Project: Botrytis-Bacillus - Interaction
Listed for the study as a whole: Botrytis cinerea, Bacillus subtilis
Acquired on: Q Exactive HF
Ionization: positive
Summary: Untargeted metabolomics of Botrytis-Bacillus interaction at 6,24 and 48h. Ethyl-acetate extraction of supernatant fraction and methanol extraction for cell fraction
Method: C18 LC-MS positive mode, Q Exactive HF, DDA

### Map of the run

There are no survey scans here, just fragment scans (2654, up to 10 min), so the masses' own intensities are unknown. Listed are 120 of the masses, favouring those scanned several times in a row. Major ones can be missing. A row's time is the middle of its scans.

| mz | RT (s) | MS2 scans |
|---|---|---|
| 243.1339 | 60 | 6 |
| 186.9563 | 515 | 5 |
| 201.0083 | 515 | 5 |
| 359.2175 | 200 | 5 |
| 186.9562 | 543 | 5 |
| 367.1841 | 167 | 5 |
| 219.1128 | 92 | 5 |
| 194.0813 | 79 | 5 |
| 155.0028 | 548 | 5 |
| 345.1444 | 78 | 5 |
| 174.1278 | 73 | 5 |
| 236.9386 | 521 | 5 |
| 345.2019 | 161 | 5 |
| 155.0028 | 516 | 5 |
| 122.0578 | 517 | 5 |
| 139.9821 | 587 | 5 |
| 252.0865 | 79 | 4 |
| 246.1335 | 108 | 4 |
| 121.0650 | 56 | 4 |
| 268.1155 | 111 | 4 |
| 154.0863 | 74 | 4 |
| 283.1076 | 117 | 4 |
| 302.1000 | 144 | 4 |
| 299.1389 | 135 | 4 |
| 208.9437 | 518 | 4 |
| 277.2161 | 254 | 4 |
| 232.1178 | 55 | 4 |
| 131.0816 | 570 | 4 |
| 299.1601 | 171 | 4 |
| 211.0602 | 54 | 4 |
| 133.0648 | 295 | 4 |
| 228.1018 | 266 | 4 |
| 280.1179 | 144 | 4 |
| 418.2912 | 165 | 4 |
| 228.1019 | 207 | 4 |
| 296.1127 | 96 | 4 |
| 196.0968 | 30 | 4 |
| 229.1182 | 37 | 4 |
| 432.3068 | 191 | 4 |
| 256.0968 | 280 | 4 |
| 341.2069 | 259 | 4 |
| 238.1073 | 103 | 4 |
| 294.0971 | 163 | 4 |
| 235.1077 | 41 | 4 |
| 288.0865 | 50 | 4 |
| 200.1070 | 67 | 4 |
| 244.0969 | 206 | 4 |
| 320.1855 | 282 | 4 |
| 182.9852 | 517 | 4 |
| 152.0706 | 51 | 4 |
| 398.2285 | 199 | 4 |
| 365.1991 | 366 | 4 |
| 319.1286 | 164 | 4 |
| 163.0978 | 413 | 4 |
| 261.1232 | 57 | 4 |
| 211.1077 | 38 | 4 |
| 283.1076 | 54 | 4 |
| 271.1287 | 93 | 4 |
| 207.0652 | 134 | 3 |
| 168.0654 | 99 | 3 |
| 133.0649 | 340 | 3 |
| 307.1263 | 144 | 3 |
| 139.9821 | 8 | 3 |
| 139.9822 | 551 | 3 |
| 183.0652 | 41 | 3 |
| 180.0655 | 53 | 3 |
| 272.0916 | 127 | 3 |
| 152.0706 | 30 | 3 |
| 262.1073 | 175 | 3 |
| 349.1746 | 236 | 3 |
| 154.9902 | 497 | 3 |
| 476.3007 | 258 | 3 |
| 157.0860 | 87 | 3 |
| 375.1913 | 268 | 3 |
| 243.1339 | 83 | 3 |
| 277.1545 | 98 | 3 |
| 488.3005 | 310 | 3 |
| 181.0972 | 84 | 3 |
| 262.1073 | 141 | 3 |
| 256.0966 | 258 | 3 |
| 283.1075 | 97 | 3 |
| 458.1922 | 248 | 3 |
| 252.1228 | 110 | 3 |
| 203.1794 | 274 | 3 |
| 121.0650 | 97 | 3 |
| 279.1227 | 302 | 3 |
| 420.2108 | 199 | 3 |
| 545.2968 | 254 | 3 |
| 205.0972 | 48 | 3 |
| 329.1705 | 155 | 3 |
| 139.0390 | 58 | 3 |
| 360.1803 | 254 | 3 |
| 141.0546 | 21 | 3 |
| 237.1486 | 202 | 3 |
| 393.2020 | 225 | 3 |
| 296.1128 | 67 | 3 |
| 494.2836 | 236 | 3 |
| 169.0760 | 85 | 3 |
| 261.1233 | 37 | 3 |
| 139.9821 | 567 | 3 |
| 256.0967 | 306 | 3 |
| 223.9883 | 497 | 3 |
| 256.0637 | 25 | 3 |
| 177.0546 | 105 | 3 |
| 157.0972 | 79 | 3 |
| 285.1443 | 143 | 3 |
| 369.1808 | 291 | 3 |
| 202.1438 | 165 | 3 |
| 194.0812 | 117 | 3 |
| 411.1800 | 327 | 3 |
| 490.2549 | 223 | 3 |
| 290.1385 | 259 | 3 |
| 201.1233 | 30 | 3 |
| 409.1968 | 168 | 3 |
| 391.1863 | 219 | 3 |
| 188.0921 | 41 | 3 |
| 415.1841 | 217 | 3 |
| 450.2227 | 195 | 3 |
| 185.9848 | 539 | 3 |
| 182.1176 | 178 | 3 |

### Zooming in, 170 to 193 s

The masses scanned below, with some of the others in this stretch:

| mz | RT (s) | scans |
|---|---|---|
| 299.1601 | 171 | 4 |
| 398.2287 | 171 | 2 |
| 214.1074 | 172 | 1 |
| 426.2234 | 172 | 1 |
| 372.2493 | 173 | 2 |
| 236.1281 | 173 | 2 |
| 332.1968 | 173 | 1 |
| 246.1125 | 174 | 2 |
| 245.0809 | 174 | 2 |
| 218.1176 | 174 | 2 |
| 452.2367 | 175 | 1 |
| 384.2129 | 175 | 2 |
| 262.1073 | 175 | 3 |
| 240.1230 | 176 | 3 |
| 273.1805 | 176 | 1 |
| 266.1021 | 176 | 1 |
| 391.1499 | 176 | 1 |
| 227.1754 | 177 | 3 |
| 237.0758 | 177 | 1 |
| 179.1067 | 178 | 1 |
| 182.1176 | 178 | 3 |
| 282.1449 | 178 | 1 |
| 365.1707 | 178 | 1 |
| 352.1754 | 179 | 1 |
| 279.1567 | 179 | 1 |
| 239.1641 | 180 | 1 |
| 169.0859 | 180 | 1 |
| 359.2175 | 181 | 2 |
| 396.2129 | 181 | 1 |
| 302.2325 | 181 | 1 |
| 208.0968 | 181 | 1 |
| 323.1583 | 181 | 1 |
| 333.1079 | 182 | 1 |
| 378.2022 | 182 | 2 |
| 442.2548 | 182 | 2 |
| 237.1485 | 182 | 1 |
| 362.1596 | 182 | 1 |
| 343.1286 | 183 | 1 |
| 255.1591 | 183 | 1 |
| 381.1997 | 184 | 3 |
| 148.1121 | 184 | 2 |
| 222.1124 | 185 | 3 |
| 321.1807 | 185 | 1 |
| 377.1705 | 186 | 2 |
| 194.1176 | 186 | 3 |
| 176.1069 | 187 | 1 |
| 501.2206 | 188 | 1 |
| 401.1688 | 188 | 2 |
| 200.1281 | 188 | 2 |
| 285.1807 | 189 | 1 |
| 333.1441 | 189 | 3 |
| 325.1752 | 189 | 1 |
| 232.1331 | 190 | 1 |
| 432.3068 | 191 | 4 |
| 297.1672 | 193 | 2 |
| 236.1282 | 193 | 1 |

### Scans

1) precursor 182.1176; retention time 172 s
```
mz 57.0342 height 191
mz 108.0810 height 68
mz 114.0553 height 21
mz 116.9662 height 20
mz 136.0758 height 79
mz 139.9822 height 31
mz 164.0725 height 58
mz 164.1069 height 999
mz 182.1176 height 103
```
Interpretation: Composition C10H16NO2+; not identified further.
Fragment ions:
- 57.0342 C3H5O+
- 108.0810 C7H10N+ loss of C3H6O2
- 136.0758 C8H10NO+ loss of C2H6O
- 164.1069 C10H14NO+ loss of H2O
- 182.1176 precursor

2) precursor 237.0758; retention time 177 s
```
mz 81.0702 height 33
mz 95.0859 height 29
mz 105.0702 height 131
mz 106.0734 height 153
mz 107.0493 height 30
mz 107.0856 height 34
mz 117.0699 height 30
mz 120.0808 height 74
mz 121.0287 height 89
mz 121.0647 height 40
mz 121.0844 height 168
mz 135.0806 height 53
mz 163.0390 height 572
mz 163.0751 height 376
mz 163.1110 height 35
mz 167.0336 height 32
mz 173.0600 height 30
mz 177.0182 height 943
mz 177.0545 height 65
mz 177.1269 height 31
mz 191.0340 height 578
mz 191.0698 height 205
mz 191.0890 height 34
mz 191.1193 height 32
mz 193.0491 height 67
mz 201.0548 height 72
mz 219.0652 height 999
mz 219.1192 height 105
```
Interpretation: Tentatively Orthosporin, CC(O)Cc1cc2cc(O)cc(O)c2c(=O)o1 (C12H12O5, [M+H]+). Likely class: Isocoumarins and derivatives.
Fragment ions:
- 105.0702 C8H9+
- 121.0287 C7H5O2+
- 135.0806 C9H11O+
- 163.0390 C9H7O3+ loss of C3H6O2
- 163.0751 C10H11O2+ loss of C2H2O3
- 177.0182 C9H5O4+ loss of C3H8O
- 177.0545 C10H9O3+ loss of C2H4O2
- 191.0340 C10H7O4+ loss of C2H6O
- 191.0698 C11H11O3+ loss of CH2O2
- 193.0491 C10H9O4+ loss of C2H4O
- 201.0548 C12H9O3+ loss of 2 H2O
- 219.0652 C12H11O4+ loss of H2O
Candidates for C12H12O5 [M+H]+, with the chance of each:
- Orthosporin, CC(O)Cc1cc2cc(O)cc(O)c2c(=O)o1 0.65
- not listed 0.35

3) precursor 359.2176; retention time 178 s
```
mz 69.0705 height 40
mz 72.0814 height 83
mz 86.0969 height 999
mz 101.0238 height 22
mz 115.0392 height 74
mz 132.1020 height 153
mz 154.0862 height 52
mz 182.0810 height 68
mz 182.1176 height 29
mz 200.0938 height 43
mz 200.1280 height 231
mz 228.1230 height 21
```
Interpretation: Ion C17H31N2O6+, likely [M+H]+ of C17H30N2O6; structure open.
Fragment ions:
- 69.0705 C5H9+
- 72.0814 C4H10N+
- 86.0969 C5H12N+
- 115.0392 C5H7O3+
- 132.1020 C6H14NO2+
- 154.0862 C8H12NO2+
- 182.0810 C9H12NO3+
- 200.1280 C10H18NO3+
Candidates for C17H30N2O6 [M+H]+, with the chance of each:
- CCC(C)C(NC(=O)C(NC(=O)CCCC(=O)O)C(C)CC)C(=O)O (in silico) 0.12
- not listed 0.88

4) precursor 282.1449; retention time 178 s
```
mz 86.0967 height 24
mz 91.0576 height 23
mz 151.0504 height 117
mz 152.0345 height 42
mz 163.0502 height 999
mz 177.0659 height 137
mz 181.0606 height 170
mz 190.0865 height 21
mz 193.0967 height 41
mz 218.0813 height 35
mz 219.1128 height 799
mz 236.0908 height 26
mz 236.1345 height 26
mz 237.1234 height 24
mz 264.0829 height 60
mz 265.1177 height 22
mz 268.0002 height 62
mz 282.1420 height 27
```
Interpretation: Ion C13H20N3O4+, likely [M+H]+ of C13H19N3O4; structure open. Likely class: Carboxylic acids and derivatives.
Fragment ions:
- 151.0504 C7H7N2O2+
- 152.0345 C7H6NO3+
- 163.0502 C8H7N2O2+
- 177.0659 C9H9N2O2+
- 181.0606 C8H9N2O3+
- 193.0967 C10H13N2O2+ loss of C3H7NO2
- 219.1128 C12H15N2O2+ loss of CH5NO2
- 282.1420 precursor

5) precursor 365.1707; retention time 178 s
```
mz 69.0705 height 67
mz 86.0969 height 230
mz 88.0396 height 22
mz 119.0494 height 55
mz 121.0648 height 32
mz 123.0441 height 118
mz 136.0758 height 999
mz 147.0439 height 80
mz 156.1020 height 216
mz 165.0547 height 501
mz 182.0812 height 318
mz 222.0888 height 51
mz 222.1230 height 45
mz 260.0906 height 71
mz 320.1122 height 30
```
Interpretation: Ion C18H25N2O6+, likely [M+H]+ of C18H24N2O6; structure open. Likely class: Carboxylic acids and derivatives.
Fragment ions:
- 69.0705 C5H9+
- 86.0969 C5H12N+
- 119.0494 C8H7O+
- 123.0441 C7H7O2+
- 136.0758 C8H10NO+
- 147.0439 C9H7O2+
- 156.1020 C8H14NO2+
- 165.0547 C9H9O3+
- 182.0812 C9H12NO3+

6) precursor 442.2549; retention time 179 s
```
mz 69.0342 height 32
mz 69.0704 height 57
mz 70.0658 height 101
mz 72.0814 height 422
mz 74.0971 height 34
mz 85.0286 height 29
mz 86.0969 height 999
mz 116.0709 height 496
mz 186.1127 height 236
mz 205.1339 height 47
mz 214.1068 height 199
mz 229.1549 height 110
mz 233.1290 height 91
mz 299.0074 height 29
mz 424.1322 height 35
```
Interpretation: Ion C21H36N3O7+, likely [M+H]+ of C21H35N3O7; structure open. Likely class: Carboxylic acids and derivatives.
Fragment ions:
- 69.0704 C5H9+
- 70.0658 C4H8N+
- 72.0814 C4H10N+
- 86.0969 C5H12N+
- 116.0709 C5H10NO2+
- 186.1127 C9H16NO3+
- 205.1339 C12H17N2O+
- 214.1068 C10H16NO4+
- 229.1549 C11H21N2O3+
- 233.1290 C13H17N2O2+

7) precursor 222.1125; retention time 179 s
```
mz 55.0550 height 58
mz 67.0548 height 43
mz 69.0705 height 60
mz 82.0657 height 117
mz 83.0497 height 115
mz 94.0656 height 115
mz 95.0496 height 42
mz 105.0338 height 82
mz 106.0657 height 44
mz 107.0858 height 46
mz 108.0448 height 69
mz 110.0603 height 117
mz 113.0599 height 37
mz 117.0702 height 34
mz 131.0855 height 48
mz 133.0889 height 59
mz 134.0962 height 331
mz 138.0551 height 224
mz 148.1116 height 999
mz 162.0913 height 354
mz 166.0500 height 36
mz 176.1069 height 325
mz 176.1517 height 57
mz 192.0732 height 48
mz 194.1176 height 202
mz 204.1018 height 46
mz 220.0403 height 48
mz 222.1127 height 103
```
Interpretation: Ion C12H16NO3+, likely [M+H]+ of C12H15NO3; structure open.
Fragment ions:
- 55.0550 C4H7+
- 67.0548 C5H7+
- 69.0705 C5H9+
- 82.0657 C5H8N+
- 83.0497 C5H7O+
- 94.0656 C6H8N+
- 95.0496 C6H7O+
- 105.0338 C7H5O+
- 106.0657 C7H8N+
- 107.0858 C8H11+
- 108.0448 C6H6NO+
- 110.0603 C6H8NO+
- 131.0855 C10H11+ loss of C2H5NO3
- 134.0962 C9H12N+ loss of C3H4O3
- 138.0551 C7H8NO2+ loss of C5H8O
- 148.1116 C10H14N+ loss of C2H2O3
- 162.0913 C10H12NO+ loss of C2H4O2
- 176.1069 C11H14NO+ loss of CH2O2
- 194.1176 C11H16NO2+ loss of CO
- 204.1018 C12H14NO2+ loss of H2O
- 222.1127 precursor
Candidates for C12H15NO3 [M+H]+, with the chance of each:
- CCC(C)C1C(=O)OCc2ccc(C=O)n21 0.15
- CC(C)CC1C(=O)OCc2ccc(C=O)n21 0.12
- Cc1ccc(C=O)n1C1C(=O)OC(C)C1C (in silico) 0.03
- not listed 0.70

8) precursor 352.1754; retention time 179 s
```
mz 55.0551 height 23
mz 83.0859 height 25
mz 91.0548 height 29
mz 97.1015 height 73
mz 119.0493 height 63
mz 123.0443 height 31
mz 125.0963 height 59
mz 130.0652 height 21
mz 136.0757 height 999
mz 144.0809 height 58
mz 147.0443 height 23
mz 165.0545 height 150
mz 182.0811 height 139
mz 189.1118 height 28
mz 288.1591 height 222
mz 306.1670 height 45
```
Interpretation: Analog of 3-hydroxynonanoyl tyrosine (CCCCCCC(O)CC(=O)NC(Cc1ccc(O)cc1)C(=O)O); mass difference +13.9793, +O -H2. 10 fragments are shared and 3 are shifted. So [M+H]+ of C18H25NO6. Treat the relationship as a lead only.
Fragment ions:
- 55.0551 C4H7+
- 83.0859 C6H11+
- 97.1015 C7H13+
- 119.0493 C8H7O+
- 123.0443 C7H7O2+
- 125.0963 C8H13O+
- 136.0757 C8H10NO+
- 147.0443 C9H7O2+
- 165.0545 C9H9O3+
- 182.0811 C9H12NO3+
- 288.1591 C17H22NO3+ loss of CH2O2 + H2O

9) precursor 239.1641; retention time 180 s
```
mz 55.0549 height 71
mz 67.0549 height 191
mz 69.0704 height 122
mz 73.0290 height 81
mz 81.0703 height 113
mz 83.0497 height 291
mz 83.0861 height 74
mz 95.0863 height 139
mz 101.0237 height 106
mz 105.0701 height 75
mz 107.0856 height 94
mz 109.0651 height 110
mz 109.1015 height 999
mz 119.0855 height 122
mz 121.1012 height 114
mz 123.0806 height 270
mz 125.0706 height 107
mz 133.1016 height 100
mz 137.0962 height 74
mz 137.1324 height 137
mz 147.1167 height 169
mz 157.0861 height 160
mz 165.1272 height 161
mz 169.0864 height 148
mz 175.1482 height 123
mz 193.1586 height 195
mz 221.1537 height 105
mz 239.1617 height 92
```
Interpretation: Composition C14H23O3+; not identified further.
Fragment ions:
- 55.0549 C4H7+
- 67.0549 C5H7+
- 69.0704 C5H9+
- 73.0290 C3H5O2+
- 81.0703 C6H9+
- 83.0497 C5H7O+
- 83.0861 C6H11+
- 95.0863 C7H11+
- 101.0237 C4H5O3+
- 105.0701 C8H9+
- 107.0856 C8H11+
- 109.0651 C7H9O+
- 109.1015 C8H13+
- 119.0855 C9H11+
- 121.1012 C9H13+
- 123.0806 C8H11O+
- 133.1016 C10H13+
- 137.0962 C9H13O+
- 137.1324 C10H17+
- 147.1167 C11H15+ loss of C3H8O3
- 157.0861 C8H13O3+ loss of C6H10
- 165.1272 C11H17O+ loss of C3H6O2
- 169.0864 C9H13O3+ loss of C5H10
- 175.1482 C13H19+ loss of CH2O2 + H2O
- 193.1586 C13H21O+ loss of CH2O2
- 221.1537 C14H21O2+ loss of H2O

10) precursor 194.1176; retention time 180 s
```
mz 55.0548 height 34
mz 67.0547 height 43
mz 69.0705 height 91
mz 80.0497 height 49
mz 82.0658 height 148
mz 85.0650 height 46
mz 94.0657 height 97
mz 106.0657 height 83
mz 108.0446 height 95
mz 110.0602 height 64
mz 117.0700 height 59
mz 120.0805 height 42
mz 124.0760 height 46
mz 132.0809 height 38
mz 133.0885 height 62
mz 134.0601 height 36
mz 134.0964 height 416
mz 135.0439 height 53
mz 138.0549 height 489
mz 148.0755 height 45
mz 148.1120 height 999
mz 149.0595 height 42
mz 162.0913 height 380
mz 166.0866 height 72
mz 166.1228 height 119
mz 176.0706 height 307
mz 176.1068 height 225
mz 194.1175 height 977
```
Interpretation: Composition C11H16NO2+; not identified further.
Fragment ions:
- 67.0547 C5H7+
- 69.0705 C5H9+
- 80.0497 C5H6N+
- 82.0658 C5H8N+
- 85.0650 C5H9O+
- 94.0657 C6H8N+
- 106.0657 C7H8N+ loss of C4H8O2
- 108.0446 C6H6NO+ loss of C5H10O
- 110.0602 C6H8NO+ loss of C5H8O
- 117.0700 C9H9+ loss of C2H7NO2
- 120.0805 C8H10N+ loss of C3H6O2
- 124.0760 C7H10NO+ loss of C4H6O
- 134.0964 C9H12N+ loss of C2H4O2
- 135.0439 C8H7O2+ loss of C3H9N
- 138.0549 C7H8NO2+ loss of C4H8
- 148.0755 C9H10NO+ loss of C2H6O
- 148.1120 C10H14N+ loss of CH2O2
- 149.0595 C9H9O2+ loss of C2H7N
- 162.0913 C10H12NO+ loss of CH4O
- 166.0866 C9H12NO2+ loss of C2H4
- 166.1228 C10H16NO+ loss of CO
- 176.1068 C11H14NO+ loss of H2O
- 194.1175 precursor

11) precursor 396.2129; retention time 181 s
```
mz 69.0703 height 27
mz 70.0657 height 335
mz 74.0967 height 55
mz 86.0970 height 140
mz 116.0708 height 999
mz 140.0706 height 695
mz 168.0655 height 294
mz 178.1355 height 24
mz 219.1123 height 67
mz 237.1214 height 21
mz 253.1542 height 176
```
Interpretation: Ion C19H30N3O6+, likely [M+H]+ of C19H29N3O6; structure open. Likely class: Polypeptides.
Fragment ions:
- 70.0657 C4H8N+
- 74.0967 C4H12N+
- 86.0970 C5H12N+
- 116.0708 C5H10NO2+
- 140.0706 C7H10NO2+
- 168.0655 C8H10NO3+
- 219.1123 C12H15N2O2+
- 253.1542 C13H21N2O3+

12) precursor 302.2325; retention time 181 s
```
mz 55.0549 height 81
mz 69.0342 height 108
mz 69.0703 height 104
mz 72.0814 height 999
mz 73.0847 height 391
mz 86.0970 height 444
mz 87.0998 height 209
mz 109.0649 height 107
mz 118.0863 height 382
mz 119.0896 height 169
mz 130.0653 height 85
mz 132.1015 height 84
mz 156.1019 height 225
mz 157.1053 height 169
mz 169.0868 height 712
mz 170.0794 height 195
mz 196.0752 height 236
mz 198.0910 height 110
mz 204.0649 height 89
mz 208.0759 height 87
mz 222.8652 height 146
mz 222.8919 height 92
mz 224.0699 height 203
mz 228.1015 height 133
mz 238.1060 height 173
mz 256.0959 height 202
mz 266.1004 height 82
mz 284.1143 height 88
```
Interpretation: Ion C16H32NO4+, likely [M+H]+ of C16H31NO4; structure open. Much of the strong signal is not assigned to this ion.

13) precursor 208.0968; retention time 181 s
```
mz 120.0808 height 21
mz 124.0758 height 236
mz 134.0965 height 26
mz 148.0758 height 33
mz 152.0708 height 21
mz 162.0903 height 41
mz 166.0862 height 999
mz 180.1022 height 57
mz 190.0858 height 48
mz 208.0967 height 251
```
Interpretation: Ion C11H14NO3+, likely [M+H]+ of C11H13NO3; structure open.
Fragment ions:
- 124.0758 C7H10NO+ loss of C4H4O2
- 166.0862 C9H12NO2+ loss of C2H2O
- 180.1022 C10H14NO2+ loss of CO
- 190.0858 C11H12NO2+ loss of H2O
- 208.0967 precursor

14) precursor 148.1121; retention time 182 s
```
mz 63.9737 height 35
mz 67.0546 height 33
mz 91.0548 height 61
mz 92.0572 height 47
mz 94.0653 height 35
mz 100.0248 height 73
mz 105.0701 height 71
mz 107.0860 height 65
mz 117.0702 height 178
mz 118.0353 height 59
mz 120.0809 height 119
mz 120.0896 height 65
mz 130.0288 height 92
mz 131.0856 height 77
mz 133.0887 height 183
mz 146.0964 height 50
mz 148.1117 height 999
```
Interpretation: Composition C10H14N+; not identified further.
Fragment ions:
- 67.0546 C5H7+ loss of C5H7N
- 91.0548 C7H7+ loss of C3H7N
- 94.0653 C6H8N+ loss of C4H6
- 105.0701 C8H9+ loss of C2H5N
- 107.0860 C8H11+ loss of C2H3N
- 117.0702 C9H9+ loss of CH5N
- 120.0809 C8H10N+ loss of C2H4
- 131.0856 C10H11+ loss of NH3
- 148.1117 precursor

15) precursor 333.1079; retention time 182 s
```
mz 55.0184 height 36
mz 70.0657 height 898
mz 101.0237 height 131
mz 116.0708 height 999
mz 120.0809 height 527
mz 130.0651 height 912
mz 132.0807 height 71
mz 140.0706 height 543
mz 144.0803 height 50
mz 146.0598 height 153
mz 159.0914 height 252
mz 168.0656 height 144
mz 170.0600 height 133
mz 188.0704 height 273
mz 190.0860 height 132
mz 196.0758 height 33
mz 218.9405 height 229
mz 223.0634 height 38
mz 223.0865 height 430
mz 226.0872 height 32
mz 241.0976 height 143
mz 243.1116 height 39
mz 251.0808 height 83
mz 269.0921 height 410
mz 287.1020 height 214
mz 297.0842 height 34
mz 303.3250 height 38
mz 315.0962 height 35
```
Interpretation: Ion C16H17N2O6+, likely [M+H]+ of C16H16N2O6; structure open. Likely class: Carboxylic acids and derivatives.
Fragment ions:
- 70.0657 C4H8N+
- 101.0237 C4H5O3+
- 116.0708 C5H10NO2+
- 120.0809 C8H10N+
- 130.0651 C9H8N+
- 132.0807 C9H10N+
- 140.0706 C7H10NO2+
- 144.0803 C10H10N+
- 146.0598 C9H8NO+
- 159.0914 C10H11N2+
- 168.0656 C8H10NO3+
- 170.0600 C11H8NO+
- 188.0704 C11H10NO2+
- 190.0860 C11H12NO2+
- 223.0865 C14H11N2O+
- 241.0976 C14H13N2O2+ loss of C2H4O4
- 269.0921 C15H13N2O3+ loss of CH2O2 + H2O
Candidates for C16H16N2O6 [M+H]+, with the chance of each:
- O=C(O)CCC(=O)C(=O)NC(Cc1c[nH]c2ccccc12)C(=O)O (in silico) 0.16
- not listed 0.84

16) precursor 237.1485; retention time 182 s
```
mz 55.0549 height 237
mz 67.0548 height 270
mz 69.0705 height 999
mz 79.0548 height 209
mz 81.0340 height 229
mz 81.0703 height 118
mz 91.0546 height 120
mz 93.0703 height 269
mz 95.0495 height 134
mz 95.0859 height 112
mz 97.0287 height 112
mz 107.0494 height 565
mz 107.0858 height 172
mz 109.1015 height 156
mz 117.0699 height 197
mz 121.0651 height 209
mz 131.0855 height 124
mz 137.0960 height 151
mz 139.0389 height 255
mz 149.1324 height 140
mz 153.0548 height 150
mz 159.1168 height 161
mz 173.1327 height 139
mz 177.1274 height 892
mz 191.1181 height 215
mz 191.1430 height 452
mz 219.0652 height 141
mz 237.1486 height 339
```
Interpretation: Composition C14H21O3+; not identified further.
Fragment ions:
- 55.0549 C4H7+
- 67.0548 C5H7+
- 69.0705 C5H9+
- 79.0548 C6H7+
- 81.0340 C5H5O+
- 81.0703 C6H9+
- 91.0546 C7H7+
- 93.0703 C7H9+
- 95.0495 C6H7O+
- 95.0859 C7H11+
- 97.0287 C5H5O2+
- 107.0494 C7H7O+
- 107.0858 C8H11+
- 109.1015 C8H13+
- 117.0699 C9H9+
- 121.0651 C8H9O+
- 131.0855 C10H11+
- 137.0960 C9H13O+
- 139.0389 C7H7O3+ loss of C7H14
- 149.1324 C11H17+ loss of C3H4O3
- 153.0548 C8H9O3+ loss of C6H12
- 159.1168 C12H15+ loss of C2H6O3
- 173.1327 C13H17+ loss of CH2O2 + H2O
- 177.1274 C12H17O+ loss of C2H4O2
- 191.1430 C13H19O+ loss of CH2O2
- 237.1486 precursor

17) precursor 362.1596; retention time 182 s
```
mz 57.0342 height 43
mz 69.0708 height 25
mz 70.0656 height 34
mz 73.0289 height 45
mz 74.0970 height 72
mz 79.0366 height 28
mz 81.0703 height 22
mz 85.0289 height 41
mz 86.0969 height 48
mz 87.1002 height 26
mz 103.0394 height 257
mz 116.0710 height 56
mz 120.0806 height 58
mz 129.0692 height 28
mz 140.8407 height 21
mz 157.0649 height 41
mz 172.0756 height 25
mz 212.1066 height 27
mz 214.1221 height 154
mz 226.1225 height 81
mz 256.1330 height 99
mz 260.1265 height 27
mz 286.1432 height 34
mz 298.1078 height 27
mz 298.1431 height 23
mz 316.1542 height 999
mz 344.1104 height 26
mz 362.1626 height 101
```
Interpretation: Ion C19H24NO6+, likely [M+H]+ of C19H23NO6; structure open.
Fragment ions:
- 57.0342 C3H5O+
- 73.0289 C3H5O2+
- 74.0970 C4H12N+
- 85.0289 C4H5O2+
- 86.0969 C5H12N+
- 103.0394 C4H7O3+
- 116.0710 C5H10NO2+
- 120.0806 C8H10N+
- 157.0649 C11H9O+
- 214.1221 C14H16NO+
- 226.1225 C15H16NO+
- 256.1330 C16H18NO2+
- 316.1542 C18H22NO4+ loss of CH2O2
- 362.1626 precursor

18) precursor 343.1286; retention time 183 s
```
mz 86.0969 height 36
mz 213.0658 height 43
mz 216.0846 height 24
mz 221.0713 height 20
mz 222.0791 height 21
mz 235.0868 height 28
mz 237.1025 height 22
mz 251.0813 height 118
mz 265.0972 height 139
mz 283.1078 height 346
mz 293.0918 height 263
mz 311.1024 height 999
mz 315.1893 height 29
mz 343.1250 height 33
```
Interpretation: Ion C18H19N2O5+, likely [M+H]+ of C18H18N2O5; structure open.
Fragment ions:
- 213.0658 C12H9N2O2+
- 251.0813 C15H11N2O2+ loss of C3H8O3
- 265.0972 C16H13N2O2+ loss of C2H6O3
- 283.1078 C16H15N2O3+ loss of C2H4O2
- 293.0918 C17H13N2O3+
- 311.1024 C17H15N2O4+ loss of CH4O

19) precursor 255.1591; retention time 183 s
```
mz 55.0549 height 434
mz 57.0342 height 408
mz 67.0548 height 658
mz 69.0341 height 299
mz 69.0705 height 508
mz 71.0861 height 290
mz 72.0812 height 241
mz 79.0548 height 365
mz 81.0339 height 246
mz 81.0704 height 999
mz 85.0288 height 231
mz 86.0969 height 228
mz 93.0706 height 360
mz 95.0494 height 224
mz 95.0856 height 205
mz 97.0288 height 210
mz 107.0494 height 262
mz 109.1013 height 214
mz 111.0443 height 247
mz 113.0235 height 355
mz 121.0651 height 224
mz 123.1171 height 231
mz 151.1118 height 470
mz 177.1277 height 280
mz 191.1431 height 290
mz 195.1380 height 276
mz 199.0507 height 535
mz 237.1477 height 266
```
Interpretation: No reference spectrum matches. No formula scored well. Precursor loses C2H4O2 to 195.1380, CH2O2 + H2O to 191.1431, C5H8O4 to 123.1171, C6H10O4 to 109.1013. Low-mass fragments fit 151.1118 C10H15O+, 123.1171 C9H15+, 121.0651 C8H9O+, 113.0235 C5H5O3+, 111.0443 C6H7O2+, 109.1013 C8H13+, 107.0494 C7H7O+, 97.0288 C5H5O2+, 95.0856 C7H11+, 95.0494 C6H7O+, 93.0706 C7H9+, 86.0969 C5H12N+, 85.0288 C4H5O2+, 81.0704 C6H9+, 81.0339 C5H5O+, 79.0548 C6H7+, 72.0812 C4H10N+, 71.0861 C5H11+, 69.0341 C4H5O+, 67.0548 C5H7+.

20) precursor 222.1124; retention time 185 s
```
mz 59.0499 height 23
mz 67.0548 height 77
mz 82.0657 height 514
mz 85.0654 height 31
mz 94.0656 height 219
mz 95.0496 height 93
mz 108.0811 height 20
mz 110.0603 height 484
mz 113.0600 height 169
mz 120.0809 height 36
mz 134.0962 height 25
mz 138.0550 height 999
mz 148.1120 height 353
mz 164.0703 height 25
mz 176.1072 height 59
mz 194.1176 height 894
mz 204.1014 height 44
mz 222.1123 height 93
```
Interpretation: Ion C12H16NO3+, likely [M+H]+ of C12H15NO3; structure open.
Fragment ions:
- 67.0548 C5H7+
- 82.0657 C5H8N+
- 94.0656 C6H8N+
- 95.0496 C6H7O+
- 110.0603 C6H8NO+
- 113.0600 C6H9O2+
- 138.0550 C7H8NO2+ loss of C5H8O
- 148.1120 C10H14N+ loss of C2H2O3
- 176.1072 C11H14NO+ loss of CH2O2
- 194.1176 C11H16NO2+ loss of CO
- 204.1014 C12H14NO2+ loss of H2O
- 222.1123 precursor
Candidates for C12H15NO3 [M+H]+, with the chance of each:
- CCC(C)C1C(=O)OCc2ccc(C=O)n21 0.31
- Cc1ccc(C=O)n1C1C(=O)OC(C)C1C (in silico) 0.03
- not listed 0.66

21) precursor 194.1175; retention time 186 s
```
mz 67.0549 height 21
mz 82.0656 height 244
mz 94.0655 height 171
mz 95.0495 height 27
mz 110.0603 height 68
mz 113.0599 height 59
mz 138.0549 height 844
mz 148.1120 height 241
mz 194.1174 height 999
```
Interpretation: Composition C11H16NO2+; not identified further. May be an in-source fragment.
Fragment ions:
- 82.0656 C5H8N+
- 94.0655 C6H8N+
- 110.0603 C6H8NO+ loss of C5H8O
- 113.0599 C6H9O2+ loss of C5H7N
- 138.0549 C7H8NO2+ loss of C4H8
- 148.1120 C10H14N+ loss of CH2O2
- 194.1174 precursor

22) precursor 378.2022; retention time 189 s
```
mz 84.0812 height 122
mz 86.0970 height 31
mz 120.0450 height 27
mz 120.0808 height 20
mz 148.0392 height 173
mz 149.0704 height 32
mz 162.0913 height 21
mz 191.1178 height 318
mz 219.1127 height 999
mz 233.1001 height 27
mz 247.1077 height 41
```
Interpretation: Ion C19H28N3O5+, likely [M+H]+ of C19H27N3O5; structure open.
Fragment ions:
- 84.0812 C5H10N+
- 148.0392 C8H6NO2+
- 191.1178 C11H15N2O+
- 219.1127 C12H15N2O2+
- 247.1077 C13H15N2O3+

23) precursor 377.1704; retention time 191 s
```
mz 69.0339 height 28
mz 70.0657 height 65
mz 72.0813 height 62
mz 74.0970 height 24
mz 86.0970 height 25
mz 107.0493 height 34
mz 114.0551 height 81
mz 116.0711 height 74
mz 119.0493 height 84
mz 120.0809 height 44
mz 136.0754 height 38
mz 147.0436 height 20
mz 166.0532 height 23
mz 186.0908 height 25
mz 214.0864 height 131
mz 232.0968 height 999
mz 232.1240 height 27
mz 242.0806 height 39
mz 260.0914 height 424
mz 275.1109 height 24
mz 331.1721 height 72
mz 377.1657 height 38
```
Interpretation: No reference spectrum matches. No formula scored well. Low-mass fragments fit 116.0711 C5H10NO2+, 114.0551 C5H8NO2+, 72.0813 C4H10N+, 70.0657 C4H8N+.

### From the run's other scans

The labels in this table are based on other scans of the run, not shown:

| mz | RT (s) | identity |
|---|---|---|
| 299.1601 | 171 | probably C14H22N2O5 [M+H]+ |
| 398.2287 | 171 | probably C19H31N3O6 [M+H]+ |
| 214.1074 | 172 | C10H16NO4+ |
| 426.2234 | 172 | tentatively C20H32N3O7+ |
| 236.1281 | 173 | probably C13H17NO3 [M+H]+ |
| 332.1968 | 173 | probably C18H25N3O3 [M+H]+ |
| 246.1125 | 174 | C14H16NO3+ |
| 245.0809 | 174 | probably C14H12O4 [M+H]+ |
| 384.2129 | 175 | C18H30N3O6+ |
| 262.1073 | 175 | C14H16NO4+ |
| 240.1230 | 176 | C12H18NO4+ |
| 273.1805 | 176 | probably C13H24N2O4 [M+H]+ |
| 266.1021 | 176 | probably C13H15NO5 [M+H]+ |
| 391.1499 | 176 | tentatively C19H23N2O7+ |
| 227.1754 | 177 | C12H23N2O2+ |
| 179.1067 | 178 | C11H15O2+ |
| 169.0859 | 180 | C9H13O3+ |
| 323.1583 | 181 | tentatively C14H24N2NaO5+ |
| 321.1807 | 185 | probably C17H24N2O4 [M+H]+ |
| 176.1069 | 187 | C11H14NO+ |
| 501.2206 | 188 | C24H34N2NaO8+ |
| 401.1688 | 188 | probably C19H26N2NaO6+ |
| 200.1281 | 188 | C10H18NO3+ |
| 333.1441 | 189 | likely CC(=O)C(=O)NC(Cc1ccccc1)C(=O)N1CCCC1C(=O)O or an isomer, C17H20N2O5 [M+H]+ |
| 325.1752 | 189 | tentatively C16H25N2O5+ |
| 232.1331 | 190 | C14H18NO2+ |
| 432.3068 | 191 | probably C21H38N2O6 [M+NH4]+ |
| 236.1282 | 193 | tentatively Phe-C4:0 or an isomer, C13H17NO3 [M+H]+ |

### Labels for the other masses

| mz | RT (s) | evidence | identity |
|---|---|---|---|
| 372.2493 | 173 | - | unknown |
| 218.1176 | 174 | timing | probably [M+H-H2O]+ of the molecule that gives 236.1281 (C13H17NO3) |
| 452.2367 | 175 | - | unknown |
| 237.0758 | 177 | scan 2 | tentatively Orthosporin, C12H12O5 [M+H]+ |
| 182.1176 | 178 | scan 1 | C10H16NO2+ |
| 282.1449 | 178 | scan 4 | probably C13H19N3O4 [M+H]+ |
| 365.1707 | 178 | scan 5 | probably C18H24N2O6 [M+H]+ |
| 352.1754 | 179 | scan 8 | probably C18H25NO6 [M+H]+ |
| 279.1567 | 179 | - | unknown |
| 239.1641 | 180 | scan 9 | C14H23O3+ |
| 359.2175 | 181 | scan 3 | probably C17H30N2O6 [M+H]+ |
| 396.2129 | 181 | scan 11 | probably C19H29N3O6 [M+H]+ |
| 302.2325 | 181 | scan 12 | probably C16H31NO4 [M+H]+ (the spectrum may be mixed) |
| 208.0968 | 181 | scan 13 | probably C11H13NO3 [M+H]+ |
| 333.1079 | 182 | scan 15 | probably C16H16N2O6 [M+H]+ |
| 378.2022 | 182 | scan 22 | probably C19H27N3O5 [M+H]+ |
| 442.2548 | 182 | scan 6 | probably C21H35N3O7 [M+H]+ |
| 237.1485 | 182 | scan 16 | C14H21O3+ |
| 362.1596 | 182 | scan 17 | probably C19H23NO6 [M+H]+ |
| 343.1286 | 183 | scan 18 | probably C18H18N2O5 [M+H]+ |
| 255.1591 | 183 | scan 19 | unknown |
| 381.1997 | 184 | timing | probably [M+Na]+ of the molecule that gives 359.2175 (C17H30N2O6) |
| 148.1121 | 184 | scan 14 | C10H14N+ |
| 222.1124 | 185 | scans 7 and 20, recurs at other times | probably C12H15NO3 [M+H]+ (perhaps background, or a peak's tail) |
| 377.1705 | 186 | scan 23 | unknown |
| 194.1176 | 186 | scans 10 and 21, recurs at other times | C11H16NO2+ (perhaps background, or a peak's tail) |
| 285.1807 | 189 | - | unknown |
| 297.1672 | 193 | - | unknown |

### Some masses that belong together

- At 173 s, 2 masses probably come from one molecule, C13H17NO3: 236.1281 [M+H]+ and 218.1176 [M+H-H2O]+.
- At 181 s, 2 masses probably come from one molecule, C17H30N2O6: 359.2175 [M+H]+ and 381.1997 [M+Na]+.